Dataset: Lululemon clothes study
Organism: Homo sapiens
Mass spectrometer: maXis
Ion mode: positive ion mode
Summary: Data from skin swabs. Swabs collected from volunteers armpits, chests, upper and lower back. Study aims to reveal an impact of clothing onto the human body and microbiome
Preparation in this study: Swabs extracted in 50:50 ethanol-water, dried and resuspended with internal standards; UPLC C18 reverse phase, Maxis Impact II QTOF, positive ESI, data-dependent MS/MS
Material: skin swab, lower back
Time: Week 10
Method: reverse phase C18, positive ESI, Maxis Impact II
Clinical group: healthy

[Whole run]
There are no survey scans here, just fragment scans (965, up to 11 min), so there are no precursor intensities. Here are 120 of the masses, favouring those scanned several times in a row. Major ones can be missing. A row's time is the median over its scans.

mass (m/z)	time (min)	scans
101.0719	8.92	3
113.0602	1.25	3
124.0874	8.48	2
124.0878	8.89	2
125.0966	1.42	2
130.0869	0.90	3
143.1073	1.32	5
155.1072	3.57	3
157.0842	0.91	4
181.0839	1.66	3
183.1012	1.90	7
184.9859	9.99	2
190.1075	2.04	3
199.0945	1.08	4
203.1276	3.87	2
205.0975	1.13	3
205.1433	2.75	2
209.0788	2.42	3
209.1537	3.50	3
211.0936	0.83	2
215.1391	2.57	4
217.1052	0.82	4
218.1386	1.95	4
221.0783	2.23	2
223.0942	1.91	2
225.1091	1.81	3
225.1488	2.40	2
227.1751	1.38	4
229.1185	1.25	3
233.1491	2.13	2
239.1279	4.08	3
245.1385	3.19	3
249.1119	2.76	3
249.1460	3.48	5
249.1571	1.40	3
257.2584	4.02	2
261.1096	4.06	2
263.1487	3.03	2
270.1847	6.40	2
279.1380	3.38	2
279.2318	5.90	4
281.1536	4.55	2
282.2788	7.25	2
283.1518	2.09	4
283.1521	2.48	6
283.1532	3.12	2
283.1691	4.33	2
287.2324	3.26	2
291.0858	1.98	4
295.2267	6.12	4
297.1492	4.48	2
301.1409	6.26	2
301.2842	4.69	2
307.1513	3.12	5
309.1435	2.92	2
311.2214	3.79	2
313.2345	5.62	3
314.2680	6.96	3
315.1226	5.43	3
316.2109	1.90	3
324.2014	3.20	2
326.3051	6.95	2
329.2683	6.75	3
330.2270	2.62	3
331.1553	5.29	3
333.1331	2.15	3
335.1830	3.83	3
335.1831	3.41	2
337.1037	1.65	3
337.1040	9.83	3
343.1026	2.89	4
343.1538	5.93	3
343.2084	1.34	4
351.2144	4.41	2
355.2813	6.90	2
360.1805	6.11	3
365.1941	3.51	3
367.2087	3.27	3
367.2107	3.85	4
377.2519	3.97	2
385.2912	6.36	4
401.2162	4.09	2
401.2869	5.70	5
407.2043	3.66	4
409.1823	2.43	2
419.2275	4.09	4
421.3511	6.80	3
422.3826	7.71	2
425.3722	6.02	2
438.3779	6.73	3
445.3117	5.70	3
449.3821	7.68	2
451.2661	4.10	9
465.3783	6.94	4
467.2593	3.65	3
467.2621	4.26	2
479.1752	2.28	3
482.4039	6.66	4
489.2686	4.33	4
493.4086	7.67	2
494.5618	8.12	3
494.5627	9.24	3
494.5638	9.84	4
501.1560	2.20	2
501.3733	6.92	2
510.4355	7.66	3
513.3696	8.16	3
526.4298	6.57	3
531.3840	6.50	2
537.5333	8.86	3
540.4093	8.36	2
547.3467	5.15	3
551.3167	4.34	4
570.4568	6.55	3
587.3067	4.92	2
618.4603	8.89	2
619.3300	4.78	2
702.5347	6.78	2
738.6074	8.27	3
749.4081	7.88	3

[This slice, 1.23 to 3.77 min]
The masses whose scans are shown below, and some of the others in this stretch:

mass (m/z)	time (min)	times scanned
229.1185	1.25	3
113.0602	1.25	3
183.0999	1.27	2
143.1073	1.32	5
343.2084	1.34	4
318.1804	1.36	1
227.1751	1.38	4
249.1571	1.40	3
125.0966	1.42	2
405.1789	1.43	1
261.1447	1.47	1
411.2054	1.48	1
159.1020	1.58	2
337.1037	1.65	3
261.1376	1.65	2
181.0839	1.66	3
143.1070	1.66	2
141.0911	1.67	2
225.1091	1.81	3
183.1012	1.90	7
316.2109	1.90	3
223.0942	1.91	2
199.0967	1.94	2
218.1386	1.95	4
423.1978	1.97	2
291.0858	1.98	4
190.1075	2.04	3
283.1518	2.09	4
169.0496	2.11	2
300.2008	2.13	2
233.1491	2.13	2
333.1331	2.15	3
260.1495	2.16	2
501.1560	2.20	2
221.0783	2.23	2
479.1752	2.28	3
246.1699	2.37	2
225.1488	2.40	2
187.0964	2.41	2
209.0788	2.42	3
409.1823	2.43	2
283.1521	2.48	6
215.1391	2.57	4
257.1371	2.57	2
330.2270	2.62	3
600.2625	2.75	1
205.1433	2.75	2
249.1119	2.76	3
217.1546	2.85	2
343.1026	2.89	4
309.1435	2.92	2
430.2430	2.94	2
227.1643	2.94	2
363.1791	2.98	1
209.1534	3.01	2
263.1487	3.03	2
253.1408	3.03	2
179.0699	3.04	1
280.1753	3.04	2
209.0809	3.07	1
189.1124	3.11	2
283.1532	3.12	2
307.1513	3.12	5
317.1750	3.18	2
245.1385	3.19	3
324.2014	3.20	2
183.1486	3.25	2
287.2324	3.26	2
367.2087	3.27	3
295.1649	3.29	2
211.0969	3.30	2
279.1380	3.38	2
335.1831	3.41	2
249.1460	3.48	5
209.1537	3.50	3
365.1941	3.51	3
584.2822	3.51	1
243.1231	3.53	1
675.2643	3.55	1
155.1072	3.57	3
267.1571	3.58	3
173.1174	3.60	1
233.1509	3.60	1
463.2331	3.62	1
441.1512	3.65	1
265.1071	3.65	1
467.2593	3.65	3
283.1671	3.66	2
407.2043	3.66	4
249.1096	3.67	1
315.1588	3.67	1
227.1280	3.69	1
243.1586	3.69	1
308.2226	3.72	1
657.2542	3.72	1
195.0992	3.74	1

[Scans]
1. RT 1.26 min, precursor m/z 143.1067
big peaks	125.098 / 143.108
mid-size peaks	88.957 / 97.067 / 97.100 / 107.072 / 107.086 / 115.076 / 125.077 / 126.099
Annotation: Ion C8H15O2+, likely [M+H]+ of C8H14O2; structure open. Estimated probability 0.91.
Candidates for C8H14O2 [M+H]+, with the chance of each: 0.29 CCCC1CCCC(=O)O1 | 0.12 4,6-dimethyloxepan-2-one, CC1COC(=O)CC(C)C1 | 0.09 4-ethyl-6-methyloxan-2-one, CCC1CC(=O)OC(C)C1 | 0.05 gamma-Octanolactone, CCCCC1CCC(=O)O1 | 0.03 7-ethyloxepan-2-one, CCC1CCCCC(=O)O1 | 0.42 none of these
Peak assignments: 143.108 C8H15O2+ (precursor) | 125.098 C8H13O+ (H2O lost) | 115.076 C6H11O2+ (C2H4 lost) | 107.086 C8H11+ (2 H2O lost) | 97.100 C7H13+ (CH2O2 lost) | 97.067 C6H9O+ (C2H6O lost)

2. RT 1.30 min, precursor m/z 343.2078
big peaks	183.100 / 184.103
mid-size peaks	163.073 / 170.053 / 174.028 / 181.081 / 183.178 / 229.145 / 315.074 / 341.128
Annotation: Ion formula C16H32NaO6+; adduct and structure open. This scan alone may not settle the call.

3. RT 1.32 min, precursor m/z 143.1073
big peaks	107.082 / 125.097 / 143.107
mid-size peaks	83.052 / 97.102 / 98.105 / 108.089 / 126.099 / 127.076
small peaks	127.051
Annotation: Ion formula C8H15O2+; adduct and structure open. This scan alone may not settle the call.

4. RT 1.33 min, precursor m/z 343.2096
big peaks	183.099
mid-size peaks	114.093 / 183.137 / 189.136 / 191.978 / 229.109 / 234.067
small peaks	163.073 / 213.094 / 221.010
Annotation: Ion formula C16H32NaO6+; adduct and structure open. This scan alone may not settle the call. Estimated probability 0.95.
Peak assignments: 183.099 C8H16NaO3+

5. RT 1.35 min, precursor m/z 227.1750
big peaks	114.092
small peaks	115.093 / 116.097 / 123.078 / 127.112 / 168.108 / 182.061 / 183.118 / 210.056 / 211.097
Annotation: Ion formula C12H23N2O2+; adduct and structure open. This scan alone may not settle the call. Estimated probability 0.95.
Peak assignments: 127.112 C8H15O+ | 114.092 C6H12NO+

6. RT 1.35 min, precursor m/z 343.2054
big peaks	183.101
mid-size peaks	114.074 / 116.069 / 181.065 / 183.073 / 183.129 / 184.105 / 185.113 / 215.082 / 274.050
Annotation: Tentative composition C16H32NaO6+. This scan alone may not settle the call.

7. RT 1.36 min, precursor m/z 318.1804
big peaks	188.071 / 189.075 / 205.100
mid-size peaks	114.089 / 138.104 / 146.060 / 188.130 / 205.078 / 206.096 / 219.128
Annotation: Tentative composition C17H24N3O3+. Estimated probability 0.57.
Candidates for C17H23N3O3 [M+H]+, with the chance of each: 0.08 CN(C)CCCC(=O)NC(Cc1c[nH]c2ccccc12)C(=O)O (in silico) | 0.04 2-(6-aminohexanoylamino)-3-(1H-indol-3-yl)propanoic acid, NCCCCCC(=O)NC(Cc1c[nH]c2ccccc12)C(=O)O (in silico) | 0.88 none of these
Peak assignments: 206.096 C15H12N+ | 205.100 C16H13+ | 205.078 C14H9N2+ | 188.130 C9H18NO3+ | 188.071 C11H10NO2+ | 146.060 C9H8NO+ | 138.104 C7H12N3+

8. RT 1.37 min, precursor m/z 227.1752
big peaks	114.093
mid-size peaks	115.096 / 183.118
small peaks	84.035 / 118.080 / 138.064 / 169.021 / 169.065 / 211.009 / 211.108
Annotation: Ion formula C12H23N2O2+; adduct and structure open. This scan alone may not settle the call. Estimated probability 0.94.
Peak assignments: 114.093 C6H12NO+

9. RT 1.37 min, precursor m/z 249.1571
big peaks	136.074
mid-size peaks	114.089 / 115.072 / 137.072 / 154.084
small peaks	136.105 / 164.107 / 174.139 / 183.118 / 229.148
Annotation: Ion formula C12H22N2NaO2+; adduct and structure open. This scan alone may not settle the call. Estimated probability 0.98.
Peak assignments: 164.107 C10H14NO+ | 154.084 C6H13NNaO2+ (C6H9N lost) | 137.072 C7H9N2O+

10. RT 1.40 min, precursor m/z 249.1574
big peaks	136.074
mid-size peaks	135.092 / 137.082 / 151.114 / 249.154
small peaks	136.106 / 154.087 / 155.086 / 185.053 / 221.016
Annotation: Ion formula C12H22N2NaO2+; adduct and structure open. This scan alone may not settle the call. Estimated probability 0.98.
Peak assignments: 154.087 C8H12NO2+ (C4H10NNa lost) | 135.092 C8H11N2+

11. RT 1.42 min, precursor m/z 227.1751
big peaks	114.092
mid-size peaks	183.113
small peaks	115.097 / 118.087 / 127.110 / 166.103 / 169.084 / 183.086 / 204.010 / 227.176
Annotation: Ion formula C12H23N2O2+; adduct and structure open. This scan alone may not settle the call. Estimated probability 0.97.
Peak assignments: 227.176 C12H23N2O2+ (precursor) | 183.113 C9H15N2O2+ (C3H8 lost) | 118.087 C5H12NO2+ | 114.092 C6H12NO+

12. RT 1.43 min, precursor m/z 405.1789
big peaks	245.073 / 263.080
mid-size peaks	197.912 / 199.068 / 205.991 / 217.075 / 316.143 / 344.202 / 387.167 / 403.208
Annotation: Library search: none. Ranked ion formulas (unconfirmed): C20H26FN4O2S+, score 0.81; C16H29N4O6S+, score 0.12. Top candidate: [M+H]+ of C20H25FN4O2S. Under C20H26FN4O2S+: assigned product ions: 387.167 C20H24FN4OS+, 316.143 C17H19FN3O2+. Mass differences fit H2O to 387.167.

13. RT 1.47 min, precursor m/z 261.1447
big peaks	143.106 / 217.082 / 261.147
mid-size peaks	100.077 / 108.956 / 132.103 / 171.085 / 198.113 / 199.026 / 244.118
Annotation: Tentative composition C11H21N2O5+. This scan alone may not settle the call. Much of the strong signal is not assigned to this ion.

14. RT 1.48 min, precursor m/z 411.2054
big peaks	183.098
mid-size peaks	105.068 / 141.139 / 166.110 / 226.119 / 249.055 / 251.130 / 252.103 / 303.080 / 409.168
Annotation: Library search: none. No formula scored well. Small ions: 141.139 C8H17N2+.

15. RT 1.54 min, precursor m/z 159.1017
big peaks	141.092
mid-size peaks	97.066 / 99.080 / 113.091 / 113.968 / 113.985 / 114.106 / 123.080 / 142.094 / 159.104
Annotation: Ion formula C8H15O3+; adduct and structure open.

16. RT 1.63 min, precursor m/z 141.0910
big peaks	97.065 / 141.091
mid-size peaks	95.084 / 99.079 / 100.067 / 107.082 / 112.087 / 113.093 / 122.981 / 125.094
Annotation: Ion C8H13O2+, likely [M+H]+ of C8H12O2; structure open. Estimated probability 0.77.
Candidates for C8H12O2 [M+H]+, with the chance of each: 0.10 Dimedone, CC1(C)CC(=O)CC(=O)C1 | 0.08 2-(4-methyl-2-oxocyclopentyl)acetaldehyde, CC1CC(=O)C(CC=O)C1 | 0.82 none of these
Peak assignments: 141.091 C8H13O2+ (precursor) | 99.079 C6H11O+ (C2H2O lost) | 97.065 C6H9O+ (C2H4O lost) | 95.084 C7H11+ (CH2O2 lost)

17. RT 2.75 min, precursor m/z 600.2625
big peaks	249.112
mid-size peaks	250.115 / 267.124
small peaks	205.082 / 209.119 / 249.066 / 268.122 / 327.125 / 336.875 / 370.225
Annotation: Ion C28H42NO13+, likely [M+NH4]+ of C28H38O13; structure open. Estimated probability 0.98.
Peak assignments: 370.225 C19H32NO6+ | 267.124 C14H19O5+ | 249.112 C14H17O4+ | 209.119 C12H17O3+

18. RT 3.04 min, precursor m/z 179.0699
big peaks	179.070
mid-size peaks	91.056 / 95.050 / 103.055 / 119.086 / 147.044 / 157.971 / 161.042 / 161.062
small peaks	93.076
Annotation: Ion formula C10H11O3+; adduct and structure open. Estimated probability 0.90.
Peak assignments: 179.070 C10H11O3+ (precursor) | 147.044 C9H7O2+ (CH4O lost) | 103.055 C8H7+ (C2H4O3 lost) | 95.050 C6H7O+ (C4H4O2 lost) | 91.056 C7H7+ (C3H4O3 lost)

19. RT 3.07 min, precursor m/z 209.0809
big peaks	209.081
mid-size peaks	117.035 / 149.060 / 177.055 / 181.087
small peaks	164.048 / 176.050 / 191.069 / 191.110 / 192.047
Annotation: Ion formula C11H13O4+; adduct and structure open. Estimated probability 1.00.
Peak assignments: 209.081 C11H13O4+ (precursor) | 191.069 C11H11O3+ (H2O lost) | 181.087 C10H13O3+ (CO lost) | 177.055 C10H9O3+ (CH4O lost) | 149.060 C9H9O2+ (C2H4O2 lost) | 117.035 C8H5O+ (C3H8O3 lost)

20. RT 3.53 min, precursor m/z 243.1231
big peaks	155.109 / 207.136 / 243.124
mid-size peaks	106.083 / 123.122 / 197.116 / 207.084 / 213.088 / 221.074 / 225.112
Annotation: Tentative composition C12H19O5+. This scan alone may not settle the call. Much of the strong signal is not assigned to this ion.

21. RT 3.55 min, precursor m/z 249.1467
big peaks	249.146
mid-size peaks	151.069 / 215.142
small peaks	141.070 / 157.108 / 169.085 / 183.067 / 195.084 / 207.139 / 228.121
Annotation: Tentative composition C13H22NaO3+. Another ion of the same compound would help confirm this.

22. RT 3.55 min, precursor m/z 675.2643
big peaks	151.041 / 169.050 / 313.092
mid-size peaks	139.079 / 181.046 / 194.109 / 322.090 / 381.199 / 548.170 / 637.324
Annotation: [M+H]+ of C34H42O14; a weak lead is COc1cc(CC(CO)C(CO)Cc2ccc(OC3OC(COC(=O)c4ccc(O)c(OC)c4)C(O)C(O)C3O)c(OC)c2)ccc1O or something close to it. Estimated probability 0.52. Likely class: Lignan glycosides. This scan alone may not settle the call.
Candidates for C34H42O14 [M+H]+, with the chance of each: 0.39 COc1cc(CC(CO)C(CO)Cc2ccc(OC3OC(COC(=O)c4ccc(O)c(OC)c4)C(O)C(O)C3O)c(OC)c2)ccc1O | 0.61 none of these
Peak assignments: 313.092 C14H17O8+ | 169.050 C8H9O4+ | 151.041 C8H7O3+

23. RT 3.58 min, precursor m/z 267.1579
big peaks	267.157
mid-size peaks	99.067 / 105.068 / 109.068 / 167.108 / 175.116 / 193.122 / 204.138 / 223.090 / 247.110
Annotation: Ion formula C15H23O4+; adduct and structure open.

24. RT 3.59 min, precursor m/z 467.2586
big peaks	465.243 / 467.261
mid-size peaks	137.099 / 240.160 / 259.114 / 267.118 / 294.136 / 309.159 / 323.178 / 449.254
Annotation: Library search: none. No formula scored well.

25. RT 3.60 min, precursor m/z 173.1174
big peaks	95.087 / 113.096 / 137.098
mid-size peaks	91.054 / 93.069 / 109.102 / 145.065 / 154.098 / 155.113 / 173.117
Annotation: Ion C9H17O3+, likely [M+H]+ of C9H16O3; structure open. Estimated probability 0.82.
Candidates for C9H16O3 [M+H]+, with the chance of each: 0.11 4-hydroxy-6-(2-methylpropyl)oxan-2-one, CC(C)CC1CC(O)CC(=O)O1 | 0.08 4-hydroxy-3-methyl-6-propan-2-yloxan-2-one, CC(C)C1CC(O)C(C)C(=O)O1 | 0.06 Prelactone B, CC(C)C1OC(=O)CC(O)C1C | 0.06 6-tert-butyl-4-hydroxyoxan-2-one, CC(C)(C)C1CC(O)CC(=O)O1 | 0.69 none of these
Peak assignments: 173.117 C9H17O3+ (precursor) | 137.098 C9H13O+ (2 H2O lost) | 113.096 C7H13O+ (C2H4O2 lost) | 109.102 C8H13+ (CH2O2 + H2O lost) | 95.087 C7H11+ (C2H6O3 lost) | 93.069 C7H9+ | 91.054 C7H7+

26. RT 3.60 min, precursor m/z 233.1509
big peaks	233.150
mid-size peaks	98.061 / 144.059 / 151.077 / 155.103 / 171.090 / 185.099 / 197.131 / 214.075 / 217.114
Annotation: Ion formula C13H22NaO2+; adduct and structure open. Another ion of the same compound would help confirm this.

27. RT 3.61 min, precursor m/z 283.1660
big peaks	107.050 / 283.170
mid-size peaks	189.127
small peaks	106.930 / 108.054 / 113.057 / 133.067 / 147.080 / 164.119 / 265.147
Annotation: Tentative composition C19H23O2+. This scan alone may not settle the call. Estimated probability 0.89.
Peak assignments: 283.170 C19H23O2+ (precursor) | 189.127 C13H17O+ (C6H6O lost) | 147.080 C10H11O+ | 107.050 C7H7O+

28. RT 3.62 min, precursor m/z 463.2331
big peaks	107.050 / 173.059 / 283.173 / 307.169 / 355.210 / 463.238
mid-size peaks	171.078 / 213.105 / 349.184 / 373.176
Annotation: Tentative composition C25H35O8+. This scan alone may not settle the call.

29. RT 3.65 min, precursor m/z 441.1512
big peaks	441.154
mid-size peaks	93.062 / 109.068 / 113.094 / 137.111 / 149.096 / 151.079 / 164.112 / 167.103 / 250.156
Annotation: Ion formula C22H26NaO8+; adduct and structure open. Another ion of the same compound would help confirm this.

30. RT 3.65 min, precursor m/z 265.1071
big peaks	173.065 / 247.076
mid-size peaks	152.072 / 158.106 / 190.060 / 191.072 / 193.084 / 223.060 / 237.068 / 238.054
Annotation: Tentative composition C14H17O5+. This scan alone may not settle the call. Much of the strong signal is not assigned to this ion.

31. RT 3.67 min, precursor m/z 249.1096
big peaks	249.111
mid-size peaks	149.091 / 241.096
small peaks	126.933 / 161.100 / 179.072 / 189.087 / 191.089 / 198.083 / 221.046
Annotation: Ion formula C12H18NaO4+; adduct and structure open. Another ion of the same compound would help confirm this.

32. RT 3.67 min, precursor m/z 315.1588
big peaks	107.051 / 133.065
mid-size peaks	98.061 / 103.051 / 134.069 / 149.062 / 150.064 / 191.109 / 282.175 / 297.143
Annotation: Ion C19H23O4+, likely [M+H]+ of C19H22O4; structure open. Estimated probability 0.81.
Candidates for C19H22O4 [M+H]+, with the chance of each: 0.15 Platyphyllonol, O=C(CCc1ccc(O)cc1)CC(O)CCc1ccc(O)cc1 | 0.85 none of these
Peak assignments: 191.109 C12H15O2+ | 133.065 C9H9O+ | 107.051 C7H7O+

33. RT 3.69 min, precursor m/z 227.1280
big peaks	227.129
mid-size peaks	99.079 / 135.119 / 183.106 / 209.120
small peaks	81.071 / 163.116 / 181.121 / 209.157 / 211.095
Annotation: Tentative composition C12H19O4+.

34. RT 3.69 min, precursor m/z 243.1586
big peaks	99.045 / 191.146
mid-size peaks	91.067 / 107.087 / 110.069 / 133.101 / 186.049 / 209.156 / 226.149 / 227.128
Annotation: Tentative composition C13H23O4+. This scan alone may not settle the call. Much of the strong signal is not assigned to this ion.

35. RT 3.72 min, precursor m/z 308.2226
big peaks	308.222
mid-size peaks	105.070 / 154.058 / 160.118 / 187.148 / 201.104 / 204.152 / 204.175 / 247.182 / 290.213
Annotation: Tentative composition C18H30NO3+. This scan alone may not settle the call.

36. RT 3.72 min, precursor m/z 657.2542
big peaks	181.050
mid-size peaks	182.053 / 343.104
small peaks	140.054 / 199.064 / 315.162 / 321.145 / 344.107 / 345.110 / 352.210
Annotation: Ion C34H41O13+, likely [M+H]+ of C34H40O13; structure open. Estimated probability 0.77.
Candidates for C34H40O13 [M+H]+, with the chance of each: 0.12 COc1cc(C(=O)OCC2OC(OC(CCc3ccc(O)cc3)CC(=O)CCc3ccc(O)cc3)C(O)C(O)C2O)cc(OC)c1O (in silico) | 0.88 none of these
Peak assignments: 343.104 C15H19O9+ | 321.145 C21H21O3+ | 181.050 C9H9O4+

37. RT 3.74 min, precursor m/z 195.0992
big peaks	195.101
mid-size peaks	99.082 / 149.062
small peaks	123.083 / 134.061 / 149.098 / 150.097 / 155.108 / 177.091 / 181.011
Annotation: Ion formula C9H16NaO3+; adduct and structure open. Another ion of the same compound would help confirm this.

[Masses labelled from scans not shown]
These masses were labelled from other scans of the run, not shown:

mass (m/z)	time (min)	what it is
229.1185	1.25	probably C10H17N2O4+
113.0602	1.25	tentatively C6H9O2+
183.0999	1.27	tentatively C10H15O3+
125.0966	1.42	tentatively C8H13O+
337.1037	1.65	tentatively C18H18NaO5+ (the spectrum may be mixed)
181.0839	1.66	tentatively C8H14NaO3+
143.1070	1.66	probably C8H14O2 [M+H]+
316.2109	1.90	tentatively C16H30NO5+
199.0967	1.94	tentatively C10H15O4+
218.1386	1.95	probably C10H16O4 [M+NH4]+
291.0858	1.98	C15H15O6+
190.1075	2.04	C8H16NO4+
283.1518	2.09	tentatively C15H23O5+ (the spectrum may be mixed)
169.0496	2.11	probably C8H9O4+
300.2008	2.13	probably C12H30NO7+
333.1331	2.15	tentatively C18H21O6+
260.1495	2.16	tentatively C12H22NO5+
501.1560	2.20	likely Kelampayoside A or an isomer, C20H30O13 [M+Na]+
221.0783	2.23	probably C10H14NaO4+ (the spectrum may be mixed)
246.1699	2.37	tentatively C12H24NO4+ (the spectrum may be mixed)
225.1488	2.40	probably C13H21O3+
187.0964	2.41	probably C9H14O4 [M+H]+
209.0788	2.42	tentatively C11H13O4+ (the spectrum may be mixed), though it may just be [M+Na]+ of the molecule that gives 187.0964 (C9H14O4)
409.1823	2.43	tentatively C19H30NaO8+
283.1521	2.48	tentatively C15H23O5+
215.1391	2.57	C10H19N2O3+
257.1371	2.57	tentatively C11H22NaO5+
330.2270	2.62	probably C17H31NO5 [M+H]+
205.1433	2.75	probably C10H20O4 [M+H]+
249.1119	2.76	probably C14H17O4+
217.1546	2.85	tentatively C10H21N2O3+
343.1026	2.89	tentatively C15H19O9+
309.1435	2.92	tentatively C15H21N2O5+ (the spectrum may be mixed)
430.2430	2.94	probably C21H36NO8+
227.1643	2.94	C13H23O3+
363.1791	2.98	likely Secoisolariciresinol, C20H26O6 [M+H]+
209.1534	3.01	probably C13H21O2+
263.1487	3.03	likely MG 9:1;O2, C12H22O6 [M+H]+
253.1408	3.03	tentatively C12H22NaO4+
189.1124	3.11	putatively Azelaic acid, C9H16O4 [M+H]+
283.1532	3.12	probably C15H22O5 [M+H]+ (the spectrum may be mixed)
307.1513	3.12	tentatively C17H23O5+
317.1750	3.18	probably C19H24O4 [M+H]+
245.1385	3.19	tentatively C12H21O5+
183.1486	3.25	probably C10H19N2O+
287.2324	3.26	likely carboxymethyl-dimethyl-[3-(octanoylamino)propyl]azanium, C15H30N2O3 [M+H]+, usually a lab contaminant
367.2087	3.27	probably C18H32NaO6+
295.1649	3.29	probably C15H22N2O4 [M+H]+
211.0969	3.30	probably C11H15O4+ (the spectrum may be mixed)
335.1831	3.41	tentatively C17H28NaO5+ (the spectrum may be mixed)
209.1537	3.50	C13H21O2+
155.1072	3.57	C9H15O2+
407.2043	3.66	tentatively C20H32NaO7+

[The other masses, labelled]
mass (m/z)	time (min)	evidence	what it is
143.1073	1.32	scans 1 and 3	probably C8H14O2 [M+H]+
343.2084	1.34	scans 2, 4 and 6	probably C16H32NaO6+
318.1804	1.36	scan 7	tentatively C17H24N3O3+
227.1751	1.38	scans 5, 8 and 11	probably C12H23N2O2+
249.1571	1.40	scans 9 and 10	probably C12H22N2NaO2+
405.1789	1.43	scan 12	not assigned
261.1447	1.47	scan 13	tentatively C11H21N2O5+ (the spectrum may be mixed)
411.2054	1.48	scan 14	not assigned
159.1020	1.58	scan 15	probably C8H15O3+
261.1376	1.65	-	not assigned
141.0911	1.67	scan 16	probably C8H12O2 [M+H]+
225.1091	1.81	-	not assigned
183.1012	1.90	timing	probably [M+H-H2O]+ of the molecule that gives 218.1386 (C10H16O4)
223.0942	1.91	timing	probably [M+Na]+ of the molecule that gives 218.1386 (C10H16O4)
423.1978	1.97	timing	probably [2M+Na]+ of the molecule that gives 218.1386 (C10H16O4)
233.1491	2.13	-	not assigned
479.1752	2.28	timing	probably [M+H]+ of the molecule that gives 501.1560 (likely Kelampayoside A or an isomer)
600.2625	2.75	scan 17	probably C28H38O13 [M+NH4]+
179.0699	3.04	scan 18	C10H11O3+
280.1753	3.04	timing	probably [M+NH4]+ of the molecule that gives 263.1487 (likely MG 9:1;O2)
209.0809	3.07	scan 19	C11H13O4+
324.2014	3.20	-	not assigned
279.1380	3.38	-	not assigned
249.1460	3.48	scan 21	tentatively C13H22NaO3+
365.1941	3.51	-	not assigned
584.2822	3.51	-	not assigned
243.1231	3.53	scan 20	tentatively C12H19O5+ (the spectrum may be mixed)
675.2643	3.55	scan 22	tentatively COc1cc(CC(CO)C(CO)Cc2ccc(OC3OC(COC(=O)c4ccc(O)c(OC)c4)C(O)C(O)C3O)c(OC)c2)ccc1O or an isomer, C34H42O14 [M+H]+
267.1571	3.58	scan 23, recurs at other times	probably C15H23O4+ (perhaps background, or a peak's tail)
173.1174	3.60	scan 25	probably C9H16O3 [M+H]+
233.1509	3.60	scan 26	probably C13H22NaO2+
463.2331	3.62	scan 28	tentatively C25H35O8+
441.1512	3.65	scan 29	probably C22H26NaO8+
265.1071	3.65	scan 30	tentatively C14H17O5+ (the spectrum may be mixed)
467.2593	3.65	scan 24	not assigned
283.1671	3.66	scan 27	tentatively C19H23O2+
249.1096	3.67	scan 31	probably C12H18NaO4+
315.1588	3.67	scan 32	probably C19H22O4 [M+H]+
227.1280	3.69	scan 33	tentatively C12H19O4+
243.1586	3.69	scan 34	tentatively C13H23O4+ (the spectrum may be mixed)
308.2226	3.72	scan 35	tentatively C18H30NO3+
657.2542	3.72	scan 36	probably C34H40O13 [M+H]+
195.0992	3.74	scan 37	probably C9H16NaO3+

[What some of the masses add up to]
- At 1.95 min, 4 masses probably come from one molecule, C10H16O4: 218.1386 [M+NH4]+, 223.0942 [M+Na]+, 183.1012 [M+H-H2O]+ and 423.1978 [2M+Na]+.
- At 2.20 min, 2 masses probably come from one molecule, likely Kelampayoside A or an isomer (C20H30O13): 501.1560 [M+Na]+ and 479.1752 [M+H]+.
- At 3.03 min, 2 masses probably come from one molecule, likely MG 9:1;O2 (C12H22O6): 263.1487 [M+H]+ and 280.1753 [M+NH4]+.